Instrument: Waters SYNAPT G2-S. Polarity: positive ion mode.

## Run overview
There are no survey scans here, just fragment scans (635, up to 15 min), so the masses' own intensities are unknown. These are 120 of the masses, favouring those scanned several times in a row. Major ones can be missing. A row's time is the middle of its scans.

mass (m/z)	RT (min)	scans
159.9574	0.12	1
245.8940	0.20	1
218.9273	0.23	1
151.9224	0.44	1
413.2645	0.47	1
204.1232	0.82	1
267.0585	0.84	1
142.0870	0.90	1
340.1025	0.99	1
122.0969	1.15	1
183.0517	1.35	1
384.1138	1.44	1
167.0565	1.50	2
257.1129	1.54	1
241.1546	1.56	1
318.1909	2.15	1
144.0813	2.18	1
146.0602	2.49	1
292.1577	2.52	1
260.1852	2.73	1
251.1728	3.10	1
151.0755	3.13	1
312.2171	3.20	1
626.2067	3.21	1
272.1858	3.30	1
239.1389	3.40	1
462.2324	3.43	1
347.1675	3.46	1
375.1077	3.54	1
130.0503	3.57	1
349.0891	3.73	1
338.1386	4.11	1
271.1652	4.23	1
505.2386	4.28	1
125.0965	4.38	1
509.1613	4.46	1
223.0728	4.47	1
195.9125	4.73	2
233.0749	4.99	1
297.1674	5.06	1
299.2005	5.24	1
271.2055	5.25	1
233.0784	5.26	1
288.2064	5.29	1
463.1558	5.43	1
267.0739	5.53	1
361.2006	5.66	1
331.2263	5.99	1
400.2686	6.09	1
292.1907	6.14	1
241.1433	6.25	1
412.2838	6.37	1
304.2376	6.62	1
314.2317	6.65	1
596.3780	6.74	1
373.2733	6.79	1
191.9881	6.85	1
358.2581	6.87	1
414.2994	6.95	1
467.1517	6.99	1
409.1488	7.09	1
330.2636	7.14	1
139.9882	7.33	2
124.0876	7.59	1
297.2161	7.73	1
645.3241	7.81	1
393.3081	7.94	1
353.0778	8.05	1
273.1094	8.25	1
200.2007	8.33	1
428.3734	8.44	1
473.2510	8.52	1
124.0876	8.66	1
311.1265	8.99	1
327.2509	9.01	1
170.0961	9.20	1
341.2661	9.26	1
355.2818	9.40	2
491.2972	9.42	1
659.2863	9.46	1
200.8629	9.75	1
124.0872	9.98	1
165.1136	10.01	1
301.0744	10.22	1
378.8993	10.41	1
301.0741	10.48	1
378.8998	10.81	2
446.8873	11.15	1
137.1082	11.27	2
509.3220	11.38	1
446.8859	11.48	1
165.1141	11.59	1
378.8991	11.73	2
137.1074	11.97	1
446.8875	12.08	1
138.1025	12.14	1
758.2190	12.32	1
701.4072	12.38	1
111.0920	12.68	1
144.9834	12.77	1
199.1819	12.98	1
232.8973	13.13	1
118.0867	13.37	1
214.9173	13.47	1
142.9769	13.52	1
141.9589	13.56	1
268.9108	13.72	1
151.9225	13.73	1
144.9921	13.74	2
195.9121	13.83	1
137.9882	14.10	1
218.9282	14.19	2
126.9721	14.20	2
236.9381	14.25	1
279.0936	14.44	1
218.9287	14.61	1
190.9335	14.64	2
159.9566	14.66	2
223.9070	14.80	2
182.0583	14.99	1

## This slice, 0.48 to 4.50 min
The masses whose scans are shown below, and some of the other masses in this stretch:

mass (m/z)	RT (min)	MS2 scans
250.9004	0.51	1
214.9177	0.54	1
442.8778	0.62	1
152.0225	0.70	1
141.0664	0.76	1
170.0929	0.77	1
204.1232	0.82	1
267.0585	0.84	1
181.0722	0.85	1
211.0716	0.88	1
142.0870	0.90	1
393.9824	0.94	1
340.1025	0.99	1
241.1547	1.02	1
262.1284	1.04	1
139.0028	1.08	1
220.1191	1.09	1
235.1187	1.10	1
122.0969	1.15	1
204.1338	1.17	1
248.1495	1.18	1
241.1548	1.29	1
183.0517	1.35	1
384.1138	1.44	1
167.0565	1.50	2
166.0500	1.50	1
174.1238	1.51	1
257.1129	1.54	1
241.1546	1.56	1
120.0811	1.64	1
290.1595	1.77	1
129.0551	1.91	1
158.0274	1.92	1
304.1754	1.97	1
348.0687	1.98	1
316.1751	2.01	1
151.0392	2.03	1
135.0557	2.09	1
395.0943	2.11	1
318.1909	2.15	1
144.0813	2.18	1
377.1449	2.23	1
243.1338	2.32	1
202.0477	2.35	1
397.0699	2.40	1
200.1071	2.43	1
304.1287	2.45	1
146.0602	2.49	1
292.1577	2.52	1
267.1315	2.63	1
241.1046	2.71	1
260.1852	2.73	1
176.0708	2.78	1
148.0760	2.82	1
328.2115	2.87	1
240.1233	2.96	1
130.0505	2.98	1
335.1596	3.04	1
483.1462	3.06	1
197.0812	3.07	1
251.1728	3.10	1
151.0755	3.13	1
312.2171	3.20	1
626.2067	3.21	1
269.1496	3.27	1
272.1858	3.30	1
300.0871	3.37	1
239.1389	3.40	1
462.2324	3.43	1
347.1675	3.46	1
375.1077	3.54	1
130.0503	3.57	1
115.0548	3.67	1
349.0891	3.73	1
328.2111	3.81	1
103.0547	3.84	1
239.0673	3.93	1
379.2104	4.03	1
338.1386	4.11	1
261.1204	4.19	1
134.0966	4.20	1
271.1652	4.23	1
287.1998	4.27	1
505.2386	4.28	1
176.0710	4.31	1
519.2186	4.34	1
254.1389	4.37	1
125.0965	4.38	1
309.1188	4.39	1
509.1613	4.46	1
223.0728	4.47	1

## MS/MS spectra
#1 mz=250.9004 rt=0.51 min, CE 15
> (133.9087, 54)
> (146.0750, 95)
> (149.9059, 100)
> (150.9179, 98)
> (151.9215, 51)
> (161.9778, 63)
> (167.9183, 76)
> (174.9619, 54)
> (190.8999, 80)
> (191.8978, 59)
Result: Likely inorganic or metal-containing ion. A better scan would help confirm this. The spectrum may be mixed.

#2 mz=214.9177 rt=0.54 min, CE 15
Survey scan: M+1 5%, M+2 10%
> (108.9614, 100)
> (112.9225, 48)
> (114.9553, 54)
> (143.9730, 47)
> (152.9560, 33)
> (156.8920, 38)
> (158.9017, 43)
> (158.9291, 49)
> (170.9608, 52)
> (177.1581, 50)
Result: Likely inorganic or metal-containing ion. A better scan would help confirm this.

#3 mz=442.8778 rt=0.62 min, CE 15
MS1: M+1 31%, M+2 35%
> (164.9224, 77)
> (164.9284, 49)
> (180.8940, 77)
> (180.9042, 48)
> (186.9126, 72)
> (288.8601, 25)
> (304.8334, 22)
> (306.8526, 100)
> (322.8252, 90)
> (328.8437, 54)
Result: Likely inorganic or metal-containing ion.

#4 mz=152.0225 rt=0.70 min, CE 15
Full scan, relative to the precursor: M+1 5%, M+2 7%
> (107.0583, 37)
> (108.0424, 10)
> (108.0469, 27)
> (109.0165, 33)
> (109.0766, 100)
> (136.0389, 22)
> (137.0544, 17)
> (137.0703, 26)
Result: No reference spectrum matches. No confident formula. Precursor loses HNCO to 109.0165.

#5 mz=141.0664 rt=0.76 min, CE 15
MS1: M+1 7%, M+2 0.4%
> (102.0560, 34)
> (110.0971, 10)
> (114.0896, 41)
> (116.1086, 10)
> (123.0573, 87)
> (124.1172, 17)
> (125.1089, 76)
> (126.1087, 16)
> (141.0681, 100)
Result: The ion is C6H9N2O2+. A better scan would help confirm this.

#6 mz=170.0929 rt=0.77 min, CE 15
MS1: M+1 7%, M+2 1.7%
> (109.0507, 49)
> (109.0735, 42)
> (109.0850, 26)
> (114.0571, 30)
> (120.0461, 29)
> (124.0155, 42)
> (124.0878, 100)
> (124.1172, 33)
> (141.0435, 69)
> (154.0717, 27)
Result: The ion is C7H12N3O2+. A better scan would help confirm this. Much of the strong signal is not assigned to this ion.

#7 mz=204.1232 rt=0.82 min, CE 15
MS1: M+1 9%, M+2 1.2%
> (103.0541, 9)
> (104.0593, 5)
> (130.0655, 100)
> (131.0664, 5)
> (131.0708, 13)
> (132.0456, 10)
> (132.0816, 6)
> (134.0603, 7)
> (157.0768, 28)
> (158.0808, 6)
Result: Tentative composition C9H18NO4+.

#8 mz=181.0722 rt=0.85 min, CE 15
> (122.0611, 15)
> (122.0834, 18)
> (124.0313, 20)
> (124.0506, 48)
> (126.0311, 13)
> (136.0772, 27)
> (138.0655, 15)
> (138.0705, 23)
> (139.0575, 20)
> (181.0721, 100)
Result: The ion is C7H9N4O2+. A better scan would help confirm this.

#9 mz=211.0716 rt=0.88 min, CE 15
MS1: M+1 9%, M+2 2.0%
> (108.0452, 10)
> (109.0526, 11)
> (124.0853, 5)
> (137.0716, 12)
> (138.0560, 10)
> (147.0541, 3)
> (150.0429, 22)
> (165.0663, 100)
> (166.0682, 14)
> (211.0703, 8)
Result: Tentatively 2-[(1-methyl-6-oxopyridine-3-carbonyl)amino]acetic acid, Cn1cc(C(=O)NCC(=O)O)ccc1=O (C9H10N2O4, [M+H]+). Likely class: Carboxylic acids and derivatives.
Peak assignments: 108.0452 = C6H6NO+ | 137.0716 = C7H9N2O+ (C2H2O3 lost) | 138.0560 = C7H8NO2+ (C2H3NO2 lost) | 165.0663 = C8H9N2O2+ (CH2O2 lost) | 211.0703 = C9H11N2O4+ precursor
Possible structures for C9H10N2O4 [M+H]+ (probability): 2-[(1-methyl-6-oxopyridine-3-carbonyl)amino]acetic acid, Cn1cc(C(=O)NCC(=O)O)ccc1=O, p=0.62 | other, p=0.38

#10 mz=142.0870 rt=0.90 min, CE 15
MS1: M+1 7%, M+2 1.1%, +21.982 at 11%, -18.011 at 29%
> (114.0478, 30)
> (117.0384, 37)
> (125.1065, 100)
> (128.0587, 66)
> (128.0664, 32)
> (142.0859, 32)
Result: Tentative composition C7H12NO2+. A better scan would help confirm this. Much of the strong signal is not assigned to this ion.

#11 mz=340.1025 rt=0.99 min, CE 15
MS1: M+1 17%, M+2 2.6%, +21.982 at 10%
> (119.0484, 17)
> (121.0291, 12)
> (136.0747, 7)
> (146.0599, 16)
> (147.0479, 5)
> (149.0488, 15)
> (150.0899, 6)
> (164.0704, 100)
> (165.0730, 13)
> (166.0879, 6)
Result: C15H18NO8+; most likely C15H17NO8 as [M+H]+. No structure assigned.
Peak assignments: 119.0484 = C8H7O+ | 121.0291 = C7H5O2+ | 136.0747 = C8H10NO+ | 146.0599 = C9H8NO+ | 164.0704 = C9H10NO2+ | 166.0879 = C9H12NO2+

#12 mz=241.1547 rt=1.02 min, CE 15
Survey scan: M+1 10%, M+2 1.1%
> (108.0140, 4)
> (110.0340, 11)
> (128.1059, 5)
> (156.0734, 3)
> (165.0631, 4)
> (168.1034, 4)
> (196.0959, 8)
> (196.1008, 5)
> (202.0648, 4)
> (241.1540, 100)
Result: The ion is C12H21N2O3+. A better scan would help confirm this.

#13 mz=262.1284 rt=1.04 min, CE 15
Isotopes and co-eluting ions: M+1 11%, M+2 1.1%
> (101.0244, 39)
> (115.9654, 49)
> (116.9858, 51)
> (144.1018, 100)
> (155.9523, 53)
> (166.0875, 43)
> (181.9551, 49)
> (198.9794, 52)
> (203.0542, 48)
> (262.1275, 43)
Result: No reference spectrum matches. No confident formula. Precursor loses C3H9N to 203.0542.

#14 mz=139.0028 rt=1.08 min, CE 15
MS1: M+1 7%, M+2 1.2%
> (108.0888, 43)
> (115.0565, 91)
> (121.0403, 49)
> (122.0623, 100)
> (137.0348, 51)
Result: Tentative composition C6H3O4+. This ion alone may not settle the call. Much of the strong signal is not assigned to this ion.

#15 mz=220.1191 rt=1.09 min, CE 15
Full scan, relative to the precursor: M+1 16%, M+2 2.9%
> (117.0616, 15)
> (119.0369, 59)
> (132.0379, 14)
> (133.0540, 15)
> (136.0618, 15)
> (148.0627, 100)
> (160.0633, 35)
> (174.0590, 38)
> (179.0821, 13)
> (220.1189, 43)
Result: Tentatively Zeatin, CC(=CCNc1nc[nH]c2ncnc1-2)CO (C10H13N5O, [M+H]+).
Peak assignments: 136.0618 = C5H6N5+ (C5H8O lost) | 148.0627 = C6H6N5+ (C4H8O lost) | 220.1189 = C10H14N5O+ precursor
Possible structures for C10H13N5O [M+H]+ (probability): Zeatin, CC(=CCNc1nc[nH]c2ncnc1-2)CO, p=0.56 | other, p=0.44

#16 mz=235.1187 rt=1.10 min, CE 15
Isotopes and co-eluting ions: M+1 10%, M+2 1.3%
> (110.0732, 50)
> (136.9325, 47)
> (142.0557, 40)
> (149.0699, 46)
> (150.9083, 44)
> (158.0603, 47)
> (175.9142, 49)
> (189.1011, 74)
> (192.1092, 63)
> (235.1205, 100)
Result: The ion is C11H15N4O2+. A better scan would help confirm this. Much of the strong signal is not assigned to this ion.

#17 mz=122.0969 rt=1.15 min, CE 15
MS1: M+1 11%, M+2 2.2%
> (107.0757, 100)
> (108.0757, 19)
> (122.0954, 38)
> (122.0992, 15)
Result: The ion is C8H12N+. A better scan would help confirm this. Much of the strong signal is not assigned to this ion.

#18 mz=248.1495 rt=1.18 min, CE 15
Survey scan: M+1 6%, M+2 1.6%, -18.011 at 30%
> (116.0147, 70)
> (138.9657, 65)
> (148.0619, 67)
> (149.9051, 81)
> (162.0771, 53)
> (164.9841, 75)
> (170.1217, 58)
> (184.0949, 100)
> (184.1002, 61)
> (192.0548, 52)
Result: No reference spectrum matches. No confident formula.

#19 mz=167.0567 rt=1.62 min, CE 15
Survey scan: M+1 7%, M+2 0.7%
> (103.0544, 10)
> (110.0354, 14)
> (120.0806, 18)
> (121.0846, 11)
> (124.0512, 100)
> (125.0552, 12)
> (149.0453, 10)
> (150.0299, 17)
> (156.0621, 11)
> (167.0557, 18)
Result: C6H7N4O2+; most likely C6H6N4O2 as [M+H]+. No structure assigned. Likely class: Imidazopyrimidines.
Peak assignments: 110.0354 = C4H4N3O+ (C2H3NO lost) | 124.0512 = C5H6N3O+ (HNCO lost) | 149.0453 = C6H5N4O+ (H2O lost) | 150.0299 = C6H4N3O2+ (NH3 lost) | 167.0557 = C6H7N4O2+ precursor
Possible structures for C6H6N4O2 [M+H]+ (probability): 7-methylxanthine, Cn1cnc2nc(O)nc(O)c21, p=0.47 | 3-Methylxanthine, Cn1c(=O)[nH]c(=O)c2[nH]cnc21, p=0.07 | 9-Methylxanthine, Cn1cnc2c(=O)[nH]c(=O)[nH]c21, p=0.04 | other, p=0.42

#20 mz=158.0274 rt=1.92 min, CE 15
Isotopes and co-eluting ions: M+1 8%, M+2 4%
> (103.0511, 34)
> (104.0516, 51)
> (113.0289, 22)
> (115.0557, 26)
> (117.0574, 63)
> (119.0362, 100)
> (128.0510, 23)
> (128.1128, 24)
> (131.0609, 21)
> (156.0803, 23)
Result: The ion is C6H8NO2S+. A better scan would help confirm this. Much of the strong signal is not assigned to this ion.

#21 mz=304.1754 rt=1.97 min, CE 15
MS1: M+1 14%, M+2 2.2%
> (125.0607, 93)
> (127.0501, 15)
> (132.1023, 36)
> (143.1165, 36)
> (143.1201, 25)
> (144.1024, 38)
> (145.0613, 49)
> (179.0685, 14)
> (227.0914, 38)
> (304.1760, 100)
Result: Tentatively the lipid CAR 7:1;O2 (C14H25NO6, [M+H]+). A better scan would help confirm this.
Peak assignments: 125.0607 = C7H9O2+ | 132.1023 = C6H14NO2+ | 144.1024 = C7H14NO2+ | 227.0914 = C11H15O5+ | 304.1760 = C14H26NO6+ precursor

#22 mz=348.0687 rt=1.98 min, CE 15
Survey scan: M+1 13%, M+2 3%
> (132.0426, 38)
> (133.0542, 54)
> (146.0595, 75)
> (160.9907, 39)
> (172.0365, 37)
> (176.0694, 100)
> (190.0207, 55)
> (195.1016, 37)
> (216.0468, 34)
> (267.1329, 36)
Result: C14H15NNaO8+; most likely C14H15NO8 as [M+Na]+. No structure assigned. Likely class: Organooxygen compounds. A better scan would help confirm this.
Peak assignments: 132.0426 = C6H7NNaO+ | 146.0595 = C9H8NO+ | 172.0365 = C8H7NNaO2+ | 195.1016 = C11H15O3+ | 216.0468 = C6H11NNaO6+

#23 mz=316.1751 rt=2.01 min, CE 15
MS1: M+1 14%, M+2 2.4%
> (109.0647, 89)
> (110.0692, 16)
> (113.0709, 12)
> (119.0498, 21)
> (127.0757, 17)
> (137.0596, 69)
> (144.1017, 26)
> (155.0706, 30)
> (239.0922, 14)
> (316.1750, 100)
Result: Tentative composition C15H26NO6+.
Peak assignments: 109.0647 = C7H9O+ | 119.0498 = C8H7O+ | 127.0757 = C7H11O2+ | 137.0596 = C8H9O2+ | 144.1017 = C7H14NO2+ | 155.0706 = C8H11O3+ | 239.0922 = C12H15O5+ | 316.1750 = C15H26NO6+ precursor

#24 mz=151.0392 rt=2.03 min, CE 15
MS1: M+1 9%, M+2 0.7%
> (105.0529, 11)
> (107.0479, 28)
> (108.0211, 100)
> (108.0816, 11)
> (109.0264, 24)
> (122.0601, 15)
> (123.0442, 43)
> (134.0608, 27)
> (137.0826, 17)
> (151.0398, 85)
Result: The ion is C8H7O3+.
Peak assignments: 107.0479 = C7H7O+ (CO2 lost) | 123.0442 = C7H7O2+ (CO lost) | 151.0398 = C8H7O3+ precursor
Possible structures for C8H6O3 [M+H]+ (probability): 6-methoxy-2-oxabicyclo[2.2.2]octa-1(6),4,7-trien-3-one, COc1cc2ccc1oc2=O, p=0.09 | 2-acetyl-4-methyl-3-oxabicyclo[3.1.0]hexa-1,4-dien-6-one, CC(=O)c1oc(C)c2c(=O)c12, p=0.09 | 3H-1,2-benzodioxole-4-carbaldehyde, O=Cc1cccc2c1COO2, p=0.05 | other, p=0.77

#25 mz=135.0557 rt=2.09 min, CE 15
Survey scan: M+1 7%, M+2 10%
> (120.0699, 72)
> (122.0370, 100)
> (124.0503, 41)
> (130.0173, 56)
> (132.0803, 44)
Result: The ion is C7H7N2O+. A better scan would help confirm this. Much of the strong signal is not assigned to this ion.

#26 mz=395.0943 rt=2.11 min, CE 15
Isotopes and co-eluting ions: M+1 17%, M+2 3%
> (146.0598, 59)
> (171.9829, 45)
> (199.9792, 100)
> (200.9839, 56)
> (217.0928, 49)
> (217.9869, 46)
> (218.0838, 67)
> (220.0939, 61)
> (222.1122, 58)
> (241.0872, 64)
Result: Tentative composition C16H20NaO10+. A better scan would help confirm this. Much of the strong signal is not assigned to this ion.

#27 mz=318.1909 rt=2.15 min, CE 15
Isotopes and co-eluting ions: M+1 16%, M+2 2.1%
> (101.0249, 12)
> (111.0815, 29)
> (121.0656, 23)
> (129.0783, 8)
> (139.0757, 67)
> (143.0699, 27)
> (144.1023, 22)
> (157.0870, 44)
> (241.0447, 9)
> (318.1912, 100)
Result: Probably CAR 8:1;O2, C15H27NO6, as [M+H]+.
Peak assignments: 111.0815 = C7H11O+ | 121.0656 = C8H9O+ | 139.0757 = C8H11O2+ | 143.0699 = C7H11O3+ | 144.1023 = C7H14NO2+ | 157.0870 = C8H13O3+ | 318.1912 = C15H28NO6+ precursor

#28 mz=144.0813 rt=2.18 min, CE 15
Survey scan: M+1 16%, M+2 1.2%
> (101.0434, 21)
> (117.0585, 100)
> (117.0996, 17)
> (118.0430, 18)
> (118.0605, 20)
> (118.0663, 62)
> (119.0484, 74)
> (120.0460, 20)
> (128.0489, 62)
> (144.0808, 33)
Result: Tentative composition C10H10N+. A better scan would help confirm this.

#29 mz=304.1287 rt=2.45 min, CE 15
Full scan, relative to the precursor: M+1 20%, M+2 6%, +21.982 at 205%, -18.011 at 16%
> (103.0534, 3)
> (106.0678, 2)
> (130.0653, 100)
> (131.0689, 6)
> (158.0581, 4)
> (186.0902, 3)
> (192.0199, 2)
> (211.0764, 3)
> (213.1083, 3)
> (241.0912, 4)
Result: C15H18N3O4+; most likely C15H17N3O4 as [M+H]+. No structure assigned. Likely class: Carboxylic acids and derivatives.
Peak assignments: 130.0653 = C9H8N+
Possible structures for C15H17N3O4 [M+H]+ (probability): indol-3-ylacetylglutamine, NC(=O)CCC(NC(=O)Cc1c[nH]c2ccccc12)C(=O)O, p=0.20 | NC(=O)C(CCC(=O)O)NC(=O)Cc1c[nH]c2ccccc12 (in silico), p=0.03 | other, p=0.77

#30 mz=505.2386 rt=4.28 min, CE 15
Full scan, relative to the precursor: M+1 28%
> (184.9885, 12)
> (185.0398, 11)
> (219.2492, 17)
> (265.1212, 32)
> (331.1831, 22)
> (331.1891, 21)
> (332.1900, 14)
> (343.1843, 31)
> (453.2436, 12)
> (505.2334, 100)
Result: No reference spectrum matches. No confident formula. Precursor loses C6H10O5 to 343.1843.

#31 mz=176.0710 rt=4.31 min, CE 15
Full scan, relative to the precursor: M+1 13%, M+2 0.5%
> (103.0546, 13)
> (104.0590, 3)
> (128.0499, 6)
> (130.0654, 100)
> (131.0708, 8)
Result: Tentatively Indole-3-acetic acid, O=C(O)Cc1c[nH]c2ccccc12 (C10H9NO2, [M+H]+). Likely class: Indoles and derivatives.
Peak assignments: 103.0546 = C8H7+ (C2H3NO2 lost) | 128.0499 = C9H6N+ (CH4O2 lost) | 130.0654 = C9H8N+ (CH2O2 lost)
Possible structures for C10H9NO2 [M+H]+ (probability): Indole-3-acetic acid, O=C(O)Cc1c[nH]c2ccccc12, p=0.56 | other, p=0.44

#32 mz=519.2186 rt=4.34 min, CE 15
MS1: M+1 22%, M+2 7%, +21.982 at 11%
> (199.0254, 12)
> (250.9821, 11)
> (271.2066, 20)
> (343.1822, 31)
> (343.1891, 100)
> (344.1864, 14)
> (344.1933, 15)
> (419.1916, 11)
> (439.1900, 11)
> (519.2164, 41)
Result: C25H36NaO10+; most likely C25H36O10 as [M+Na]+. No structure assigned. A better scan would help confirm this.
Peak assignments: 199.0254 = C8H7O6+ | 271.2066 = C19H27O+ | 343.1891 = C19H28NaO4+ | 519.2164 = C25H36NaO10+ precursor

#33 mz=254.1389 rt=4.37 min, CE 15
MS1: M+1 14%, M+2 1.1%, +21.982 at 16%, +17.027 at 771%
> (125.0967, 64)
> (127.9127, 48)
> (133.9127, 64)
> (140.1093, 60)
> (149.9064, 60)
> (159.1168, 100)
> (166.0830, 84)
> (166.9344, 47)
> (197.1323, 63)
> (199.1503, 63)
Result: Tentative composition C13H20NO4+. This ion alone may not settle the call. Much of the strong signal is not assigned to this ion.

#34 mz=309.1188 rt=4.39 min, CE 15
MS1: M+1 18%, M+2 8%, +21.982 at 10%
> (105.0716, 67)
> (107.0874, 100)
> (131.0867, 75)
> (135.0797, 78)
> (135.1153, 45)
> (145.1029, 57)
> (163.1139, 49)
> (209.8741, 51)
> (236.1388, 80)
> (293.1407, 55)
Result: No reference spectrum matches. No confident formula. Fragments with one fitting formula: 131.0867 C10H11+.

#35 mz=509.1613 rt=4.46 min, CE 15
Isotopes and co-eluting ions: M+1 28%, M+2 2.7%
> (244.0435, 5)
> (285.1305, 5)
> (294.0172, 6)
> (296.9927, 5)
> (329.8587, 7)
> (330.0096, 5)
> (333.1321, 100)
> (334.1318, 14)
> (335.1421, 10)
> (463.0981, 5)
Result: Tentative composition C22H30NaO12+. A better scan would help confirm this.
Peak assignments: 285.1305 = C12H22NaO6+ | 333.1321 = C16H22NaO6+

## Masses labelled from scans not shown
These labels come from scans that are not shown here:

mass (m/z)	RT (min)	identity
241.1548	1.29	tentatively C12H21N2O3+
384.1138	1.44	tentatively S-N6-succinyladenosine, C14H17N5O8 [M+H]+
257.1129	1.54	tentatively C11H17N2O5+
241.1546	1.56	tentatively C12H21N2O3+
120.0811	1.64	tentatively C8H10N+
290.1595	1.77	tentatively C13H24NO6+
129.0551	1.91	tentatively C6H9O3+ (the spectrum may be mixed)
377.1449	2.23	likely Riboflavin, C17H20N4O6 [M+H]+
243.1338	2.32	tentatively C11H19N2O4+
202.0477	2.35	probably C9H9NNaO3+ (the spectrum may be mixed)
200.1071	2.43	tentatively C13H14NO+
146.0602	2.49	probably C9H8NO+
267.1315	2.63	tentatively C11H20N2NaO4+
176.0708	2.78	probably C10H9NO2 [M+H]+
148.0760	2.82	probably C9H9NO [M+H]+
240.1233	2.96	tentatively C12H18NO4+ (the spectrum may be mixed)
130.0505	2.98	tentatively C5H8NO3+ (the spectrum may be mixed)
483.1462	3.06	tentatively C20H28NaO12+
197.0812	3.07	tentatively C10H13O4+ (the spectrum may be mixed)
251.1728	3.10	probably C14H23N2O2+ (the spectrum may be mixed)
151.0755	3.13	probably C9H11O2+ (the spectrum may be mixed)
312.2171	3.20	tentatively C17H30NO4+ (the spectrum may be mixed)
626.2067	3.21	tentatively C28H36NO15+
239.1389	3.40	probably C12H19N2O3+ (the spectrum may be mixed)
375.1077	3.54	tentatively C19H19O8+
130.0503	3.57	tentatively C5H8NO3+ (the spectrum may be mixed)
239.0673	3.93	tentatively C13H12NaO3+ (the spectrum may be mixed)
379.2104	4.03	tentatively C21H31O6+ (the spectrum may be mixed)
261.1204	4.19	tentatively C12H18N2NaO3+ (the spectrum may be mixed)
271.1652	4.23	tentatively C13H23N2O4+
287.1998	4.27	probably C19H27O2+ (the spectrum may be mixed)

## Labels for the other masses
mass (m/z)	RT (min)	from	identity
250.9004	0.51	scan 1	probably an inorganic or metal-containing ion
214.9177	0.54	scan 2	probably an inorganic or metal-containing ion
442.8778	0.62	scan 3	probably an inorganic or metal-containing ion
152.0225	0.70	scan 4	no label
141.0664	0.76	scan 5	probably C6H9N2O2+
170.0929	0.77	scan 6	probably C7H12N3O2+ (the spectrum may be mixed)
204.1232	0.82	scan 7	tentatively C9H18NO4+
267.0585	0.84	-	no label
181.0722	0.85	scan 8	probably C7H9N4O2+
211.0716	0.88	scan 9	tentatively 2-[(1-methyl-6-oxopyridine-3-carbonyl)amino]acetic acid, C9H10N2O4 [M+H]+
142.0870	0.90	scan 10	tentatively C7H12NO2+ (the spectrum may be mixed)
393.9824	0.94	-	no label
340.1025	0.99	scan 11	probably C15H17NO8 [M+H]+
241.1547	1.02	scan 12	probably C12H21N2O3+
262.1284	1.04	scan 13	no label
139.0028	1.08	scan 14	tentatively C6H3O4+ (the spectrum may be mixed)
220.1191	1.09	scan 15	tentatively Zeatin, C10H13N5O [M+H]+
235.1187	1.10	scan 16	probably C11H15N4O2+ (the spectrum may be mixed)
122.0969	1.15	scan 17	probably C8H12N+ (the spectrum may be mixed)
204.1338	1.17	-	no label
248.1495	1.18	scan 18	no label
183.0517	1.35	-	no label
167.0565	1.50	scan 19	probably C6H6N4O2 [M+H]+
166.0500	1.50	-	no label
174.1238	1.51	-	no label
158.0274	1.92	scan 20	probably C6H8NO2S+ (the spectrum may be mixed)
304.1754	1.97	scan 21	tentatively CAR 7:1;O2, C14H25NO6 [M+H]+
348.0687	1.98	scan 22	probably C14H15NO8 [M+Na]+
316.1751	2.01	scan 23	tentatively C15H26NO6+
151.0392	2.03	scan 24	C8H7O3+
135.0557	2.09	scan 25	probably C7H7N2O+ (the spectrum may be mixed)
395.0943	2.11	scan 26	tentatively C16H20NaO10+ (the spectrum may be mixed)
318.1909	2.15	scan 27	likely CAR 8:1;O2, C15H27NO6 [M+H]+
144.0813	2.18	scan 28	tentatively C10H10N+
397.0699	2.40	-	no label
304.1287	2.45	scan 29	probably C15H17N3O4 [M+H]+
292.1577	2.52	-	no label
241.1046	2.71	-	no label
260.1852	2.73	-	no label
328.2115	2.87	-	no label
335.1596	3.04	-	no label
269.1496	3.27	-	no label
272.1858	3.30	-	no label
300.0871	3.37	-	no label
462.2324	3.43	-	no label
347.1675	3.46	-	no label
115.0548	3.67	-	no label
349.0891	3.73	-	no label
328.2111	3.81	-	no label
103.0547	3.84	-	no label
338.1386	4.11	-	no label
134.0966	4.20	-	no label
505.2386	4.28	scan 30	no label
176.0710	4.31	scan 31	tentatively Indole-3-acetic acid, C10H9NO2 [M+H]+
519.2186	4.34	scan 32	probably C25H36O10 [M+Na]+
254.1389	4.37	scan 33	tentatively C13H20NO4+ (the spectrum may be mixed)
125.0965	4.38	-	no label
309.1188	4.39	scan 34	no label
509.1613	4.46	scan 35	tentatively C22H30NaO12+
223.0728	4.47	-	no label